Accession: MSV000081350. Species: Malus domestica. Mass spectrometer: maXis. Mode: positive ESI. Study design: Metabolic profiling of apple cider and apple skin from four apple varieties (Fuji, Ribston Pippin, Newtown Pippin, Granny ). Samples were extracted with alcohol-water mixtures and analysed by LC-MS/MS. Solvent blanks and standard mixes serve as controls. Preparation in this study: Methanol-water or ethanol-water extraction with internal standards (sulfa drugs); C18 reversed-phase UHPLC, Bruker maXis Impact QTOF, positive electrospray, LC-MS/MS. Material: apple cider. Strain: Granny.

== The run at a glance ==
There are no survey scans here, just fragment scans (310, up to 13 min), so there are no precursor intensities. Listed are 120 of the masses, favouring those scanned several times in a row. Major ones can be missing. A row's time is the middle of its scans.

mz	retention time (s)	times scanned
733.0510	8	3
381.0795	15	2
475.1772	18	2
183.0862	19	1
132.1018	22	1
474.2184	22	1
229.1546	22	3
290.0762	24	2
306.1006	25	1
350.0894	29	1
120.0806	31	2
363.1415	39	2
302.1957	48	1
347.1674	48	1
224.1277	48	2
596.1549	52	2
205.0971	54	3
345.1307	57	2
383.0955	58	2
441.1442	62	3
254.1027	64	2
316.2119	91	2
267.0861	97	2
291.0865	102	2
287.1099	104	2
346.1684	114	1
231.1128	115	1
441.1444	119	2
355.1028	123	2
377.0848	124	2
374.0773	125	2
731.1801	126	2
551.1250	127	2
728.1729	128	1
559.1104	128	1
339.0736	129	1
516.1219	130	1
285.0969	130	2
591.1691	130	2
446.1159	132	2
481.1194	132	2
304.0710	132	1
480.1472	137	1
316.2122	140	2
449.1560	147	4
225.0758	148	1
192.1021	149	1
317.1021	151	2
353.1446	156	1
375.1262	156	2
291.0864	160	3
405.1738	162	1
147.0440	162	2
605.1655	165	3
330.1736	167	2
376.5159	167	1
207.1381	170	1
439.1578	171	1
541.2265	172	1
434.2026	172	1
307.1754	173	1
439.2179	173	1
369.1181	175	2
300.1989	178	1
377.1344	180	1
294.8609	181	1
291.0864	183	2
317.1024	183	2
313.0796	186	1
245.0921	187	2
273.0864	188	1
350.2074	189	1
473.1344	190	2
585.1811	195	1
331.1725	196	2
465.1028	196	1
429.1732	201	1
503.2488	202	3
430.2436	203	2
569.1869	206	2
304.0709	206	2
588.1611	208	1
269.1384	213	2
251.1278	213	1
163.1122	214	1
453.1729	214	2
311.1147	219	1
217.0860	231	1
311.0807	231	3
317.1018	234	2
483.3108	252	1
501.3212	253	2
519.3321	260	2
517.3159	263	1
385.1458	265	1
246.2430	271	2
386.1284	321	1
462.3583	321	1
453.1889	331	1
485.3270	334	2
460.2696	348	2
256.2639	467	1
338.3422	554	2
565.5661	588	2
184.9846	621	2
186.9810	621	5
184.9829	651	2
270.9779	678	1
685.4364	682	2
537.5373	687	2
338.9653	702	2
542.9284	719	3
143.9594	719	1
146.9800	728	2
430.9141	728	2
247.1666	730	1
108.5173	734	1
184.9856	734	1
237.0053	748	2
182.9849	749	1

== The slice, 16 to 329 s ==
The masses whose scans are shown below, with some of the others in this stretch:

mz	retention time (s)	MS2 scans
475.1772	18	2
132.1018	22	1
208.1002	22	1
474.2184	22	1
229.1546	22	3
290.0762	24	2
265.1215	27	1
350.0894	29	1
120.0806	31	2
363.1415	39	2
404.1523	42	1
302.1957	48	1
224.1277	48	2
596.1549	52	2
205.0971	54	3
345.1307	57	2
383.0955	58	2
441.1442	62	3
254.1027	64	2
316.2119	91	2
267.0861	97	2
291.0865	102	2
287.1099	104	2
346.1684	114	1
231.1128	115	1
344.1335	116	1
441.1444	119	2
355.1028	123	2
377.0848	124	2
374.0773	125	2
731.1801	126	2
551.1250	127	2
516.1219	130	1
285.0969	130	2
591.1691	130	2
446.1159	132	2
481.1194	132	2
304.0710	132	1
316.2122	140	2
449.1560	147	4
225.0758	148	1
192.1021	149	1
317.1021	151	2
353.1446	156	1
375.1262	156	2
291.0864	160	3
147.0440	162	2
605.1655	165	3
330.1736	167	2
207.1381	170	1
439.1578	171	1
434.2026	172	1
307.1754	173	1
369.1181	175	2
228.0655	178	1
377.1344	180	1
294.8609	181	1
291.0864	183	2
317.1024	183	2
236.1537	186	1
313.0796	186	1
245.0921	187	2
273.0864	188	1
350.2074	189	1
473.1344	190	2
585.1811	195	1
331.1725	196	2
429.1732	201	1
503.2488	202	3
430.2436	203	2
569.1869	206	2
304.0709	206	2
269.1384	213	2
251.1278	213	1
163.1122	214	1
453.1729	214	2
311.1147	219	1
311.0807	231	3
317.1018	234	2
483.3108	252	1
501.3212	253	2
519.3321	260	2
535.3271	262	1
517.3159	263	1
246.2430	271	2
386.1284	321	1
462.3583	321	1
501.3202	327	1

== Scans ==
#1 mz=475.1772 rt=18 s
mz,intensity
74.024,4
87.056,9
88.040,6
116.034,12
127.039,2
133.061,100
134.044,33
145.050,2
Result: Small ions: 116.034 C4H6NO3+, 88.040 C3H6NO2+, 87.056 C3H7N2O+. No formula scored well. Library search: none.

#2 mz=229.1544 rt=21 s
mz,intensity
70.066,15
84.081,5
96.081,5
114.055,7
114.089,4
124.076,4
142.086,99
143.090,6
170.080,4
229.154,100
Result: Tentatively Tmap, CC(C(=O)N1CCCC1C(=O)[O-])[N+](C)(C)C (C11H21N2O3, [M]+).
Candidates, with the chance of each:
  Tmap, CC(C(=O)N1CCCC1C(=O)[O-])[N+](C)(C)C as [M]+ 68%
  C[N+](C)(C)CCC(=O)N1CCCC1C(=O)O as [M]+ (in silico) 3%
  other 29%
Peaks:
  229.154 = C11H21N2O3+ (precursor)
  142.086 = C7H12NO2+ (loss of C4H9NO)
  124.076 = C7H10NO+
  114.055 = C5H8NO2+
  96.081 = C6H10N+
  84.081 = C5H10N+
  70.066 = C4H8N+

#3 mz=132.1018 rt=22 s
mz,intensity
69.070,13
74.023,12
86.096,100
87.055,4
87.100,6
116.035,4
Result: [M+H]+ of C6H13NO2; probably Isoleucine, CCC(C)C(N)C(=O)O or a near isomer. Likely class: Carboxylic acids and derivatives.
Peaks:
  86.096 = C5H12N+ (loss of CH2O2)
  74.023 = C2H4NO2+ (loss of C4H10)
  69.070 = C5H9+ (loss of CH5NO2)

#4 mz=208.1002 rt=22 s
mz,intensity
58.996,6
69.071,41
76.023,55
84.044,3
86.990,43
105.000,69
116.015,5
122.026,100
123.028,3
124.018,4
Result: Ion C8H18NO3S+, likely [M+H]+ of C8H17NO3S; structure open. Likely class: Carboxylic acids and derivatives. A better scan would help confirm this.
Candidates for C8H17NO3S [M+H]+, with the chance of each:
  Felinine, CC(C)(CCO)SCC(N)C(=O)O 29%
  CCCCC(O)NC(CS)C(=O)O (in silico) 5%
  S-(4-hydroxy-3-methylbutan-2-yl)-cysteine, CC(CO)C(C)SCC(N)C(=O)O 3%
  other 63%
Peaks:
  122.026 = C3H8NO2S+ (loss of C5H10O)
  105.000 = C3H5O2S+
  86.990 = C3H3OS+

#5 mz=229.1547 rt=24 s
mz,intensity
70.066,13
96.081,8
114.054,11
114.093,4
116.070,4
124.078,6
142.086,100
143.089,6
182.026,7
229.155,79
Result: Tentatively Tmap, CC(C(=O)N1CCCC1C(=O)[O-])[N+](C)(C)C (C11H21N2O3, [M]+). A better scan would help confirm this.
Candidates for C11H20N2O3 [M]+, with the chance of each:
  Tmap, CC(C(=O)N1CCCC1C(=O)[O-])[N+](C)(C)C 60%
  other 40%
Peaks:
  229.155 = C11H21N2O3+ (precursor)
  142.086 = C7H12NO2+ (loss of C4H9NO)
  116.070 = C5H10NO2+
  96.081 = C6H10N+
  70.066 = C4H8N+

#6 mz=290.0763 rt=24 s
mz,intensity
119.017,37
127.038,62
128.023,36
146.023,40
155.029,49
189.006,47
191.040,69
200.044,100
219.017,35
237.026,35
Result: Probably not a sample metabolite as such: calcium adduct ion, CaC6H20NO9+.

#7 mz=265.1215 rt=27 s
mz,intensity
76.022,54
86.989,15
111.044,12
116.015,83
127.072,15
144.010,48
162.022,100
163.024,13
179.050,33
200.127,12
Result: Ion formula probably C10H21N2O4S+. Likely class: Carboxylic acids and derivatives.
Candidates for C10H20N2O4S [M+H]+, with the chance of each:
  3-methylbutanol-cysteinylglycinezwitterion, CC(C)(CCO)SCC(N)C(=O)NCC(=O)O 15%
  other 85%
Peaks:
  200.127 = C10H18NO3+ (loss of H3NOS)
  162.022 = C5H8NO3S+
  144.010 = C5H6NO2S+
  116.015 = C4H6NOS+
  111.044 = C6H7O2+
  86.989 = C3H3OS+
  76.022 = C2H6NS+

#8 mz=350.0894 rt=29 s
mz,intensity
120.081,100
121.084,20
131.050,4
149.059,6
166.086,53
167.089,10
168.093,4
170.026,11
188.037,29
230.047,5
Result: Ion formula probably C13H20NO8S+. A better scan would help confirm this.
Peaks:
  188.037 = C7H10NO3S+
  170.026 = C7H8NO2S+
  166.086 = C9H12NO2+
  149.059 = C9H9O2+
  120.081 = C8H10N+

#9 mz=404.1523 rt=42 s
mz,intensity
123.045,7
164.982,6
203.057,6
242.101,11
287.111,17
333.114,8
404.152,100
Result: Ion C15H27NNaO10+, likely [M+Na]+ of C15H27NO10; structure open.

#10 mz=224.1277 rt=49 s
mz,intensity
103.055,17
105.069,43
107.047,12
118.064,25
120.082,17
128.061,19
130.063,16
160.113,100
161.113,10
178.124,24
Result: Losses from the precursor: CH2O2 + H2O to 160.113. No formula scored well. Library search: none.

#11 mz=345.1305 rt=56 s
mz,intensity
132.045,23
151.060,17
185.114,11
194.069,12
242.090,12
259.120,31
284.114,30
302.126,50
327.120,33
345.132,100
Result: Losses from the precursor: H2O to 327.120. Small ions: 151.060 C5H11O5+. No formula scored well. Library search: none.

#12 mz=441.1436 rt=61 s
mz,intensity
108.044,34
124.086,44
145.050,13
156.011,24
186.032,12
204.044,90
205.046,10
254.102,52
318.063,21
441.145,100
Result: [M+H]+ of C18H24N4O7S, probably Cc1cc(C)nc(NS(=O)(=O)c2ccc(NC3OC(CO)C(O)C(O)C3O)cc2)n1. Likely class: Benzene and substituted derivatives.
Candidates for C18H24N4O7S [M+H]+, with the chance of each:
  Cc1cc(C)nc(NS(=O)(=O)c2ccc(NC3OC(CO)C(O)C(O)C3O)cc2)n1 76%
  other 24%
Peaks:
  441.145 = C18H25N4O7S+ (precursor)
  318.063 = C12H16NO7S+
  254.102 = C12H16NO5+
  186.032 = C6H8N3O2S+
  156.011 = C6H6NO2S+
  124.086 = C6H10N3+
  108.044 = C6H6NO+

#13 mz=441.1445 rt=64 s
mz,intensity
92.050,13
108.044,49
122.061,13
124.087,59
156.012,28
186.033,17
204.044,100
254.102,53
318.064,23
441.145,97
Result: [M+H]+ of C18H24N4O7S, probably Cc1cc(C)nc(NS(=O)(=O)c2ccc(NC3OC(CO)C(O)C(O)C3O)cc2)n1. Likely class: Benzene and substituted derivatives.
Candidates for C18H24N4O7S [M+H]+, with the chance of each:
  Cc1cc(C)nc(NS(=O)(=O)c2ccc(NC3OC(CO)C(O)C(O)C3O)cc2)n1 77%
  other 23%
Peaks:
  441.145 = C18H25N4O7S+ (precursor)
  318.064 = C12H16NO7S+
  254.102 = C12H16NO5+
  156.012 = C6H6NO2S+
  124.087 = C6H10N3+
  108.044 = C6H6NO+
  92.050 = C6H6N+

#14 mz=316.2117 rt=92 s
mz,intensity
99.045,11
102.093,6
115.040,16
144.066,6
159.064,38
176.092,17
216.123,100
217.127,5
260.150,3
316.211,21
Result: Tentatively COC(=O)CCC(=O)OCCN1C(C)(C)CC(O)CC1(C)C (C16H29NO5, [M+H]+).
Candidates for C16H29NO5 [M+H]+, with the chance of each:
  COC(=O)CCC(=O)OCCN1C(C)(C)CC(O)CC1(C)C 65%
  C=C(CC(=O)OC)OOCCN1C(C)(C)CC(O)CC1(C)C 6%
  COC(=O)CCC(=O)OCCN1C(C)(C)CCC(O)C1(C)C 3%
  other 26%
Peaks:
  316.211 = C16H30NO5+ (precursor)
  216.123 = C10H18NO4+
  176.092 = C7H14NO4+
  159.064 = C7H11O4+
  144.066 = C6H10NO3+
  99.045 = C5H7O2+

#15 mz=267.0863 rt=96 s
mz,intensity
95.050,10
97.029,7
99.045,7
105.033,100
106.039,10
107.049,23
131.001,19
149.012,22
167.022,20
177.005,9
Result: Losses from the precursor: C6H10O5 to 105.033. Small ions: 107.049 C7H7O+, 97.029 C5H5O2+. No formula scored well. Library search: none.

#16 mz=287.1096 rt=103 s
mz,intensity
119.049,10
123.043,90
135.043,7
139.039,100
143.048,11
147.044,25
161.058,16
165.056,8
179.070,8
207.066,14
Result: No formula scored well. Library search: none.

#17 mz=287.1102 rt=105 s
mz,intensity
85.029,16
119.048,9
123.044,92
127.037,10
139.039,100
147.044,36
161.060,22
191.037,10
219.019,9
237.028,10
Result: Small ions: 123.044 C7H7O2+, 85.029 C4H5O2+. Formula candidates: C11H20NaO7+, score 0.13. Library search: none.

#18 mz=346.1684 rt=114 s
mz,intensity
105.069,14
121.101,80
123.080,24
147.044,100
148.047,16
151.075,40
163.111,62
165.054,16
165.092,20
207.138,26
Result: Small ions: 163.111 C11H15O+, 123.080 C8H11O+, 121.101 C9H13+. Formula candidates: C16H28NO5S+, score 0.38. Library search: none.

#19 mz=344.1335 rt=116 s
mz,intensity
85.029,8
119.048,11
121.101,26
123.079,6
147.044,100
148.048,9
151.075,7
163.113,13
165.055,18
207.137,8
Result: Tentatively Coumaroyl Hexoside, O=C(C=Cc1ccc(O)cc1)OC1OC(CO)C(O)C(O)C1O or a related isomer (C15H18O8, [M+NH4]+). Likely class: Cinnamic acids and derivatives.
Peaks:
  207.137 = C13H19O2+
  165.055 = C9H9O3+
  151.075 = C9H11O2+
  147.044 = C9H7O2+
  121.101 = C9H13+
  85.029 = C4H5O2+

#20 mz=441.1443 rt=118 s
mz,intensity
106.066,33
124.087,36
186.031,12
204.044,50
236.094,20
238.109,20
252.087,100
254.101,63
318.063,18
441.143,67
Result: Small ions: 124.087 C6H10N3+, 106.066 C7H8N+. Formula candidates: C18H25N4O7S+, score 0.33. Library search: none.

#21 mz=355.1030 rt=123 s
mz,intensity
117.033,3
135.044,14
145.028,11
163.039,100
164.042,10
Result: [M+H]+, C16H18O9, O=C(C=Cc1ccc(O)c(O)c1)OC1CC(O)(C(=O)O)CC(O)C1O, Chlorogenic Acid [level 2] The spectrum does not separate it from Cryptochlorogenic acid (O=C(C=Cc1ccc(O)c(O)c1)OC1C(O)CC(O)(C(=O)O)CC1O).
Peaks:
  163.039 = C9H7O3+
  145.028 = C9H5O2+
  135.044 = C8H7O2+
  117.033 = C8H5O+

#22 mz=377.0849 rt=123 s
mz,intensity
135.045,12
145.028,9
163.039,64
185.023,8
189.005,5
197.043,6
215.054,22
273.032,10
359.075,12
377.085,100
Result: Comes out with scan 21, and together they fit one molecule, C16H18O9, as [M+H]+ there and [M+Na]+ here. Tentatively Chlorogenic Acid, O=C(C=Cc1ccc(O)c(O)c1)OC1CC(O)(C(=O)O)CC(O)C1O (C16H18O9, [M+Na]+).
Candidates for C16H18O9 [M+Na]+, with the chance of each:
  Chlorogenic Acid, O=C(C=Cc1ccc(O)c(O)c1)OC1CC(O)(C(=O)O)CC(O)C1O 55%
  Cryptochlorogenic acid, O=C(C=Cc1ccc(O)c(O)c1)OC1C(O)CC(O)(C(=O)O)CC1O 13%
  1-Caffeoylquinic acid, O=C(C=Cc1ccc(O)c(O)c1)OC1(C(=O)O)CC(O)C(O)C(O)C1 5%
  other 27%
Peaks:
  377.085 = C16H18NaO9+ (precursor)
  359.075 = C16H16NaO8+ (loss of H2O)
  215.054 = C9H11O6+
  163.039 = C9H7O3+
  145.028 = C9H5O2+
  135.045 = C8H7O2+

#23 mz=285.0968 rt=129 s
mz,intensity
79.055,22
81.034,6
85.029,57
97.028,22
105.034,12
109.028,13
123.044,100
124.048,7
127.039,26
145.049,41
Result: [M+H]+ of C13H16O7; probably Benzoyl-beta-D-glucoside, O=C(OC1OC(CO)C(O)C(O)C1O)c1ccccc1 or a near isomer. Likely class: Organooxygen compounds.
Peaks:
  145.049 = C6H9O4+
  127.039 = C6H7O3+
  123.044 = C7H7O2+
  109.028 = C6H5O2+
  105.034 = C7H5O+
  97.028 = C5H5O2+
  85.029 = C4H5O2+
  81.034 = C5H5O+
  79.055 = C6H7+

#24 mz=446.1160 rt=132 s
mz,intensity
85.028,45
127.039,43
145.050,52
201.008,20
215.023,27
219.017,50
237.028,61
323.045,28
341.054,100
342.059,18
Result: Small ions: 145.050 C6H9O4+, 127.039 C6H7O3+, 85.028 C4H5O2+. No formula scored well. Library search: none.

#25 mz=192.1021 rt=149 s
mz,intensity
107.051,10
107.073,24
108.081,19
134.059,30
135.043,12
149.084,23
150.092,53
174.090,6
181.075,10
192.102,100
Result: Ion formula probably C11H14NO2+. This spectrum alone may not be enough to confirm it.
Peaks:
  192.102 = C11H14NO2+ (precursor)
  174.090 = C11H12NO+ (loss of H2O)
  150.092 = C9H12NO+ (loss of C2H2O)
  149.084 = C9H11NO+•
  134.059 = C8H8NO+ (loss of C3H6O)
  108.081 = C7H10N+ (loss of C4H4O2)
  107.073 = C7H9N+•

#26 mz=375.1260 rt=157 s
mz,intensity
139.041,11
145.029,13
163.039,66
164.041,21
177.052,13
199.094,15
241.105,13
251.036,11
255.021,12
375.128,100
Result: Ion formula probably C14H24NaO10+.
Peaks:
  375.128 = C14H24NaO10+ (precursor)
  251.036 = C6H12NaO9+
  241.105 = C10H18NaO5+
  199.094 = C8H16NaO4+
  177.052 = C8H10NaO3+
  163.039 = C9H7O3+

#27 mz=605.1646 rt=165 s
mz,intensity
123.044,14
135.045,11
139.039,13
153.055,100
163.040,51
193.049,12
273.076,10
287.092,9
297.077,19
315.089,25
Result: Ion C32H29O12+, likely [M+H]+ of C32H28O12; structure open.
Peaks:
  273.076 = C15H13O5+
  193.049 = C10H9O4+
  163.040 = C9H7O3+
  153.055 = C8H9O3+
  139.039 = C7H7O3+
  123.044 = C7H7O2+

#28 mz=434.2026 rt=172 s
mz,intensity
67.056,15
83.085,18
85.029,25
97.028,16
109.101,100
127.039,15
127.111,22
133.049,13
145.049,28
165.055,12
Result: Ion C19H32NO10+, likely [M+NH4]+ of C19H28O10; structure open.
Peaks:
  165.055 = C9H9O3+
  145.049 = C6H9O4+
  133.049 = C5H9O4+
  127.111 = C8H15O+
  127.039 = C6H7O3+
  109.101 = C8H13+
  97.028 = C5H5O2+
  85.029 = C4H5O2+
  83.085 = C6H11+

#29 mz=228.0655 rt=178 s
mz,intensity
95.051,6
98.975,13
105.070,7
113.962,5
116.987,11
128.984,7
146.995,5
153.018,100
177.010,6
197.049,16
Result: Ion formula probably C13H10NO3+. Another ion of the same compound would help confirm this. Some main peaks are unassigned, so the spectrum may be mixed.

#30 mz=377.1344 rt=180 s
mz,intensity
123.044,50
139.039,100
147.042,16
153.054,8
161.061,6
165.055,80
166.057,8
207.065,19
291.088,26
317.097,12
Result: Small ions: 139.039 C7H7O3+, 123.044 C7H7O2+. No formula scored well. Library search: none.

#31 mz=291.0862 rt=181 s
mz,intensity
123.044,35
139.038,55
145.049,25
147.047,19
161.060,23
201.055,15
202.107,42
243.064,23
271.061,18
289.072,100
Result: Composition C15H15O6+; not identified further.

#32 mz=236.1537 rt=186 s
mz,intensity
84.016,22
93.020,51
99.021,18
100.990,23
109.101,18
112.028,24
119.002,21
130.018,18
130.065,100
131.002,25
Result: No formula scored well. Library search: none.

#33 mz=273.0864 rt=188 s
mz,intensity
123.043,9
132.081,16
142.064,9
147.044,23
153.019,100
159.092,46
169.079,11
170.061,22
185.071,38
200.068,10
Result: Small ions: 159.092 C10H11N2+, 132.081 C9H10N+. Possible markers: 159.092 (tryptophan immonium). No formula scored well. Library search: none.

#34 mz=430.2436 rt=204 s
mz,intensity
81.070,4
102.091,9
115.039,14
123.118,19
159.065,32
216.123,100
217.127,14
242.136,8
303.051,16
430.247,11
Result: [M+H]+ of C21H35NO8, probably COC(=O)CCC(=O)OCCN1C(C)(C)CC(OC(=O)CCC(=O)OC)CC1(C)C. Likely class: Carboxylic acids and derivatives.
Candidates for C21H35NO8 [M+H]+, with the chance of each:
  COC(=O)CCC(=O)OCCN1C(C)(C)CC(OC(=O)CCC(=O)OC)CC1(C)C 78%
  other 22%
Peaks:
  430.247 = C21H36NO8+ (precursor)
  216.123 = C10H18NO4+
  159.065 = C7H11O4+
  123.118 = C9H15+
  115.039 = C5H7O3+
  102.091 = C5H12NO+

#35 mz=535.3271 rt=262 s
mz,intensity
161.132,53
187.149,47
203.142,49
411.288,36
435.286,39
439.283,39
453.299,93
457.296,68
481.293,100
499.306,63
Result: Ion C30H47O8+, likely [M+H]+ of C30H46O8; structure open.
Candidates for C30H46O8 [M+H]+, with the chance of each:
  CC1(C(=O)O)CC2C3=CCC4C5(C)CC(O)C(O)C(C)(CO)C5CCC4(C)C3(C)CCC2(C(=O)O)CC1O 8%
  CC1(C)CC(O)C2(C(=O)O)CCC3(CO)C(=CCC4C5(C)CC(O)C(O)C(C)(C(=O)O)C5CCC43C)C2C1 3%
  CC1CC(O)C2(C(=O)O)CCC3(C)C(=CCC4C(C)(CC(=O)O)C(C(C)(C)C(=O)O)CCC43C)C2C1(C)O (in silico) 3%
  other 86%
Peaks:
  499.306 = C30H43O6+ (loss of 2 H2O)
  481.293 = C30H41O5+ (loss of 3 H2O)
  453.299 = C29H41O4+
  439.283 = C28H39O4+
  411.288 = C27H39O3+
  203.142 = C14H19O+
  161.132 = C12H17+

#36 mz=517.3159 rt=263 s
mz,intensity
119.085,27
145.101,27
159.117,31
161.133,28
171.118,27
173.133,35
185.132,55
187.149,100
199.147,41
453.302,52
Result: Elutes with scan 35, and the two masses fit one molecule, C30H46O8, as [M+H]+ there and [M+H-H2O]+ here. So this ion is probably C30H45O7+.
Peaks:
  199.147 = C15H19+
  187.149 = C14H19+
  185.132 = C14H17+
  173.133 = C13H17+
  161.133 = C12H17+
  159.117 = C12H15+
  145.101 = C11H13+
  119.085 = C9H11+

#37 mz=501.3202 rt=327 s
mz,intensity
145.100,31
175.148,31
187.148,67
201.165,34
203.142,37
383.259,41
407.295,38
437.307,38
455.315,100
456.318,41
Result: Ion formula probably C30H45O6+. This spectrum alone may not be enough to confirm it.
Peaks:
  455.315 = C29H43O4+ (loss of CH2O2)
  407.295 = C28H39O2+ (loss of C2H6O4)
  383.259 = C25H35O3+
  203.142 = C14H19O+
  187.148 = C14H19+
  175.148 = C13H19+
  145.100 = C11H13+

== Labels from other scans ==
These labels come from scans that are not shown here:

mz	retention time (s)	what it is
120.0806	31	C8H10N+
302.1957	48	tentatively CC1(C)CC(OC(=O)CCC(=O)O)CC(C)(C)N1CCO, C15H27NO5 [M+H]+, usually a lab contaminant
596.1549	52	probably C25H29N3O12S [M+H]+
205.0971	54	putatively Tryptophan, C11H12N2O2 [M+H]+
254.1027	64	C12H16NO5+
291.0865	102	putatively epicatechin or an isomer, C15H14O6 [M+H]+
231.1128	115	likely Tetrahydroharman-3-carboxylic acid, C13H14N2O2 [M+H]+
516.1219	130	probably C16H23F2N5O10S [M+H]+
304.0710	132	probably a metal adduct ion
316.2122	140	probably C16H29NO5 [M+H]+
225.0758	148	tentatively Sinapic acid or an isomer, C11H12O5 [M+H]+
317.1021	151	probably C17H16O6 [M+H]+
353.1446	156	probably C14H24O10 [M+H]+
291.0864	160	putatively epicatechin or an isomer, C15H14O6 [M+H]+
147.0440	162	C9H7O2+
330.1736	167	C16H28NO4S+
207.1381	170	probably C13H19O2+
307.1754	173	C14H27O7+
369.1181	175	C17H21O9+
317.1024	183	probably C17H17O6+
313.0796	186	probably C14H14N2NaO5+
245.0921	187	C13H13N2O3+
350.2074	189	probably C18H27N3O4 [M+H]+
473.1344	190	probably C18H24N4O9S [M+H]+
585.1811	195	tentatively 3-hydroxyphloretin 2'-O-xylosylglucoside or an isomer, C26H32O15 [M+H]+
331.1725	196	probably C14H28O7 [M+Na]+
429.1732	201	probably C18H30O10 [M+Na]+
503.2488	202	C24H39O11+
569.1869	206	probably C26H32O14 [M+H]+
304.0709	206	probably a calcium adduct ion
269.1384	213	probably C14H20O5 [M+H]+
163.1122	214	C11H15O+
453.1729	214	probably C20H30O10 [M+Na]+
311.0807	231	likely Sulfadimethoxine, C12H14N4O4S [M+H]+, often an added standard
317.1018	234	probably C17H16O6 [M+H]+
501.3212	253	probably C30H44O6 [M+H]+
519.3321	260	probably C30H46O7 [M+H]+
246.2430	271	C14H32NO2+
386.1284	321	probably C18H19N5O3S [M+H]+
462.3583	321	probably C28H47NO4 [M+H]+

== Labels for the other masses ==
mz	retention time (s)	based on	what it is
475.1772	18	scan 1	unassigned
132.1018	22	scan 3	likely Isoleucine or an isomer, C6H13NO2 [M+H]+
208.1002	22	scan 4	probably C8H17NO3S [M+H]+
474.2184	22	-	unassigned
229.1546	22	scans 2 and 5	tentatively Tmap, C11H21N2O3 [M]+
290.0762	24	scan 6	probably a calcium adduct ion
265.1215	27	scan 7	tentatively C10H21N2O4S+
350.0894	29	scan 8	tentatively C13H20NO8S+
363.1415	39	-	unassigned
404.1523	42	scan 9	probably C15H27NO10 [M+Na]+
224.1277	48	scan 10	unassigned
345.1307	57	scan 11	unassigned
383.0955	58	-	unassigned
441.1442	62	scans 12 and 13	likely Cc1cc(C)nc(NS(=O)(=O)c2ccc(NC3OC(CO)C(O)C(O)C3O)cc2)n1, C18H24N4O7S [M+H]+
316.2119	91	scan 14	tentatively COC(=O)CCC(=O)OCCN1C(C)(C)CC(O)CC1(C)C, C16H29NO5 [M+H]+, usually a lab contaminant
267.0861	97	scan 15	unassigned
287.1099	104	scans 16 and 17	unassigned
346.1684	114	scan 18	unassigned
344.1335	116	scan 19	tentatively Coumaroyl Hexoside or an isomer, C15H18O8 [M+NH4]+
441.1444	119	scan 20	unassigned
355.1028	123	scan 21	putatively Chlorogenic Acid or an isomer, C16H18O9 [M+H]+
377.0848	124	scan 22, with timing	probably [M+Na]+ of the molecule that gives 355.1028 (putatively Chlorogenic Acid or an isomer)
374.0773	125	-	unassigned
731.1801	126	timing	probably [2M+Na]+ of the molecule that gives 355.1028 (putatively Chlorogenic Acid or an isomer)
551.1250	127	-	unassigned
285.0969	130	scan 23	likely Benzoyl-beta-D-glucoside or an isomer, C13H16O7 [M+H]+
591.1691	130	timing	probably [2M+Na]+ of the molecule that gives 285.0969 (likely Benzoyl-beta-D-glucoside or an isomer)
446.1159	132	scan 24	unassigned
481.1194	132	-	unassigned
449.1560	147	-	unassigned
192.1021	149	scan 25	tentatively C11H14NO2+
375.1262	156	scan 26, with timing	probably [M+Na]+ of the molecule that gives 353.1446 (C14H24O10)
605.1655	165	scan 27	probably C32H28O12 [M+H]+
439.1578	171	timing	probably [M+Na]+ of the molecule that gives 434.2026 (C19H28O10)
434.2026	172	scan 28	probably C19H28O10 [M+NH4]+
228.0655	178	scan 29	tentatively C13H10NO3+ (the spectrum may be mixed)
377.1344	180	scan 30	unassigned
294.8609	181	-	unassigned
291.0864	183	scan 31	probably C15H15O6+
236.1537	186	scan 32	unassigned
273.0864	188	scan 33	unassigned
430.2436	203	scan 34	likely COC(=O)CCC(=O)OCCN1C(C)(C)CC(OC(=O)CCC(=O)OC)CC1(C)C, C21H35NO8 [M+H]+, usually a lab contaminant
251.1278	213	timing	probably [M+H-H2O]+ of the molecule that gives 269.1384 (C14H20O5)
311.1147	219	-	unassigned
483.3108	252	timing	probably [M+H-H2O]+ of the molecule that gives 501.3212 (C30H44O6)
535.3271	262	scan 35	probably C30H46O8 [M+H]+
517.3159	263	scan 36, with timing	probably [M+H-H2O]+ of the molecule that gives 535.3271 (C30H46O8)
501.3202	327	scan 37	tentatively C30H45O6+

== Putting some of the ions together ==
- At 123 s, 3 masses probably come from one molecule, putatively Chlorogenic Acid or an isomer (C16H18O9): 355.1028 [M+H]+, 377.0848 [M+Na]+ and 731.1801 [2M+Na]+.
- At 130 s, 2 masses probably come from one molecule, likely Benzoyl-beta-D-glucoside or an isomer (C13H16O7): 285.0969 [M+H]+ and 591.1691 [2M+Na]+.
- At 156 s, 2 masses probably come from one molecule, C14H24O10: 353.1446 [M+H]+ and 375.1262 [M+Na]+.
- At 172 s, 2 masses probably come from one molecule, C19H28O10: 434.2026 [M+NH4]+ and 439.1578 [M+Na]+.
- At 213 s, 2 masses probably come from one molecule, C14H20O5: 269.1384 [M+H]+ and 251.1278 [M+H-H2O]+.
- At 253 s, 2 masses probably come from one molecule, C30H44O6: 501.3212 [M+H]+ and 483.3108 [M+H-H2O]+.
- At 262 s, 2 masses probably come from one molecule, C30H46O8: 535.3271 [M+H]+ and 517.3159 [M+H-H2O]+.